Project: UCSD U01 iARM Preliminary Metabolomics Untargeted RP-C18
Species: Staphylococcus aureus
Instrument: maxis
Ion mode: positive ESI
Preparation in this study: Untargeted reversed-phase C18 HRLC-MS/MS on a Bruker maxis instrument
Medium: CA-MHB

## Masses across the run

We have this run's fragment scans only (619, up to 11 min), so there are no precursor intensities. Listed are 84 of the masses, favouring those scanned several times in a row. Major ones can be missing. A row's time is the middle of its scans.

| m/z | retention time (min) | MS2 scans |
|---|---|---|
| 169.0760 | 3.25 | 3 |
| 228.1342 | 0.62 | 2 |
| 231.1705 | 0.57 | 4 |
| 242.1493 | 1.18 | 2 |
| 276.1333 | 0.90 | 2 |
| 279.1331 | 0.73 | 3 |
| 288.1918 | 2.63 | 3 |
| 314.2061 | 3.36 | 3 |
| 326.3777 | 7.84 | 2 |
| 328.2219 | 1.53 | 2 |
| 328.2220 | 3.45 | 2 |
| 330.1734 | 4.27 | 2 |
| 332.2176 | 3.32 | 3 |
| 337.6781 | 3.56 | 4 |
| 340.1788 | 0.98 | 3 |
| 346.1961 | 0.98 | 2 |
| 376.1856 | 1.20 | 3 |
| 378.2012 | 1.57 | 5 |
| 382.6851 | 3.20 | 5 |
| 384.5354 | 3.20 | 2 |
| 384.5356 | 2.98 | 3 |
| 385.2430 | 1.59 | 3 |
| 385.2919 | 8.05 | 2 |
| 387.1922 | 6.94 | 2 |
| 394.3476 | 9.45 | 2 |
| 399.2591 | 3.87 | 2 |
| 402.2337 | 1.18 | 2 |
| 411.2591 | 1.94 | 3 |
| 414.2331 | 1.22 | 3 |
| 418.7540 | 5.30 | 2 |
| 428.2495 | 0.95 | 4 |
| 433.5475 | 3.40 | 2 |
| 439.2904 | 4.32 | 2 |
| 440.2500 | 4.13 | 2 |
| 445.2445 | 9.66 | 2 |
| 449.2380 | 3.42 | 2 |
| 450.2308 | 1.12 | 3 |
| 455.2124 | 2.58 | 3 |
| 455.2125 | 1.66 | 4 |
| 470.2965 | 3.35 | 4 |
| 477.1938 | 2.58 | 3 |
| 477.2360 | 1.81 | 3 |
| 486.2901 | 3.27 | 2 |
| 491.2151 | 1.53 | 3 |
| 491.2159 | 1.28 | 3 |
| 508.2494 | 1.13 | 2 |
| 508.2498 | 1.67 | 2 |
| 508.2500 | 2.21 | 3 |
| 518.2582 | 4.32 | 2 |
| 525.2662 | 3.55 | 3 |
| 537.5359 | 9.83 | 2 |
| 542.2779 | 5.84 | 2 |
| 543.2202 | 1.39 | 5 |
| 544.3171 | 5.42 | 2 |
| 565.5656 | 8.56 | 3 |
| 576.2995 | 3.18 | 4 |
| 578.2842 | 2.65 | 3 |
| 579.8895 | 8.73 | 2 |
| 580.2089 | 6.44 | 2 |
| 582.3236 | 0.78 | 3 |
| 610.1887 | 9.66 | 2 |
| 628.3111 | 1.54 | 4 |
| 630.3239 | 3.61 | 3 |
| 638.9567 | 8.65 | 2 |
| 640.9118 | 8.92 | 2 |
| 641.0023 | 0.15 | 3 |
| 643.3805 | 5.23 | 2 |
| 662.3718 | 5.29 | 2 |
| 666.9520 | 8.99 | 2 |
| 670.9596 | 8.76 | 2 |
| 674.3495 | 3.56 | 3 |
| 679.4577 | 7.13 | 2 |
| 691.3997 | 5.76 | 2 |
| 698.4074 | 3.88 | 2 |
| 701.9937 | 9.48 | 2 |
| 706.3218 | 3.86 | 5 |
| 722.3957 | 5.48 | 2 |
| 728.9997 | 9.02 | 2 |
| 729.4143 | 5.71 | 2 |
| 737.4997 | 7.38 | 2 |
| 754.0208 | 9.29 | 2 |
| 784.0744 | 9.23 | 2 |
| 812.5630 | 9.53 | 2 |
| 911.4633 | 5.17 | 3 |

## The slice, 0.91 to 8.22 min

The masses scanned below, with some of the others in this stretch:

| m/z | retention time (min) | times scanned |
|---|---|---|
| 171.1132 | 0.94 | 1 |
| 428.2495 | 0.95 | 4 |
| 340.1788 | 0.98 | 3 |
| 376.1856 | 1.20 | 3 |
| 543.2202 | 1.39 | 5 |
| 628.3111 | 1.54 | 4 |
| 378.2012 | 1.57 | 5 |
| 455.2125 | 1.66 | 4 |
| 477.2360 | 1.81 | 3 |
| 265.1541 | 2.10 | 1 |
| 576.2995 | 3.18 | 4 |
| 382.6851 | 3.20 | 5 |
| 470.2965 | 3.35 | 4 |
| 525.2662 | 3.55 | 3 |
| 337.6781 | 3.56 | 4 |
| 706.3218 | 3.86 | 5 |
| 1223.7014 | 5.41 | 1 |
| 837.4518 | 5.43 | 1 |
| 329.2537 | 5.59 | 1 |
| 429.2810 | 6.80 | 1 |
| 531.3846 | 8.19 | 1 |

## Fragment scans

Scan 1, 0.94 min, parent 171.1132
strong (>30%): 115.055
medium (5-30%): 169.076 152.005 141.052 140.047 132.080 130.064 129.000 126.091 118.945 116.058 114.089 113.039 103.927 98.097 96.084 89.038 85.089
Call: Ion formula probably C8H15N2O2+. The call may need more than this one scan. Much of the strong signal is not assigned to this ion.

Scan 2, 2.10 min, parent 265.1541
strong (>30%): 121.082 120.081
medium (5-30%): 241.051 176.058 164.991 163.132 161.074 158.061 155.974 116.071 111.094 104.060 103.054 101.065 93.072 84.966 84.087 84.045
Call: Ion C14H21N2O3+, likely [M+H]+ of C14H20N2O3; structure open. Much of the strong signal is not assigned to this ion.

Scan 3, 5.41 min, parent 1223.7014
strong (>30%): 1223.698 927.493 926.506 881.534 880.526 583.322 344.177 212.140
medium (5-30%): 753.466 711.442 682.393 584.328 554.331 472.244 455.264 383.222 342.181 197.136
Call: Not annotated.

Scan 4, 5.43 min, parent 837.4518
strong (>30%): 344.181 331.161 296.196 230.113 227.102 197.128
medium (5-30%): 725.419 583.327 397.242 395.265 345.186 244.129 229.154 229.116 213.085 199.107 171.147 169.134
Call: No annotation.

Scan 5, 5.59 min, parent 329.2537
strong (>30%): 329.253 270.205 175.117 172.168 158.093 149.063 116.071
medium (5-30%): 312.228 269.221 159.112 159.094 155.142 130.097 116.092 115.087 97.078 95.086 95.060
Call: [M+H]+ of C16H32N4O3; a weak lead is C10:0 N-Acyl Arginine, CCCCCCCCCC(=O)NC(CCCNC(=N)N)C(=O)O or something close to it. This structure is predicted, not taken from a compound database.
Annotated peaks:
95.060 C5H7N2+
95.086 C7H11+
97.078 C5H9N2+
115.087 C5H11N2O+
116.071 C5H10NO2+
130.097 C5H12N3O+
158.093 C6H12N3O2+
159.112 C7H15N2O2+
269.221 C15H29N2O2+
270.205 C15H28NO3+
312.228 C16H30N3O3+
329.253 precursor

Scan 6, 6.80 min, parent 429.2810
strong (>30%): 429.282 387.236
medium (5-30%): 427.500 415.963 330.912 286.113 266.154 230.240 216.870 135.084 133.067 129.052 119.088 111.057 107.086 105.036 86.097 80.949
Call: Neutral losses: C3H6 to 387.236. Fragments with one fitting formula: 111.057 C5H7N2O+, 86.097 C5H12N+. Possible markers: 86.097 (leucine or isoleucine immonium).

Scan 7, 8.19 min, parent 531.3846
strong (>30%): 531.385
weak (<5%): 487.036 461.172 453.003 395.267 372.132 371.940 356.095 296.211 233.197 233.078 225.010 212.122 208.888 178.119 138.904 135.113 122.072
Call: Ion formula C27H56NaO8+; adduct and structure open. This ion alone may not settle the call.

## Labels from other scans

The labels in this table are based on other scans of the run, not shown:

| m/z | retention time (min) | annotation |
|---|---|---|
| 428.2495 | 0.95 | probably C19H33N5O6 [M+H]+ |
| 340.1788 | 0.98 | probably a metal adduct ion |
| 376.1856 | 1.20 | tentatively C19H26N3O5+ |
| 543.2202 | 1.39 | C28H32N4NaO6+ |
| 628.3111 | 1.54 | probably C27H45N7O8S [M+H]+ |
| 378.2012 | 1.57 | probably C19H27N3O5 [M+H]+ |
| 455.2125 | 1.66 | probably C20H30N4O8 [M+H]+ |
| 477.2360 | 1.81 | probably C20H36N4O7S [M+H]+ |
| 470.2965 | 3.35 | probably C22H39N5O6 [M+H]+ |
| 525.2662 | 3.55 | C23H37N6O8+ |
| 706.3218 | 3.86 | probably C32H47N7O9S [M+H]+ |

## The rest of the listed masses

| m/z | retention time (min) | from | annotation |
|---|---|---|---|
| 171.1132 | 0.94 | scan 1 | tentatively C8H15N2O2+ (the spectrum may be mixed) |
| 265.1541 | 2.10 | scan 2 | probably C14H20N2O3 [M+H]+ (the spectrum may be mixed) |
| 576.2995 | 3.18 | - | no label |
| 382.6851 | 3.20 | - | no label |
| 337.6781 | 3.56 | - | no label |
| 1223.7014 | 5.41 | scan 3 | no label |
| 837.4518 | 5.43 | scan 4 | no label |
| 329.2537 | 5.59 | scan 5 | tentatively C10:0 N-Acyl Arginine or an isomer, C16H32N4O3 [M+H]+ |
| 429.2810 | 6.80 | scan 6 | no label |
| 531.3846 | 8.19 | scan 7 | probably C27H56NaO8+ |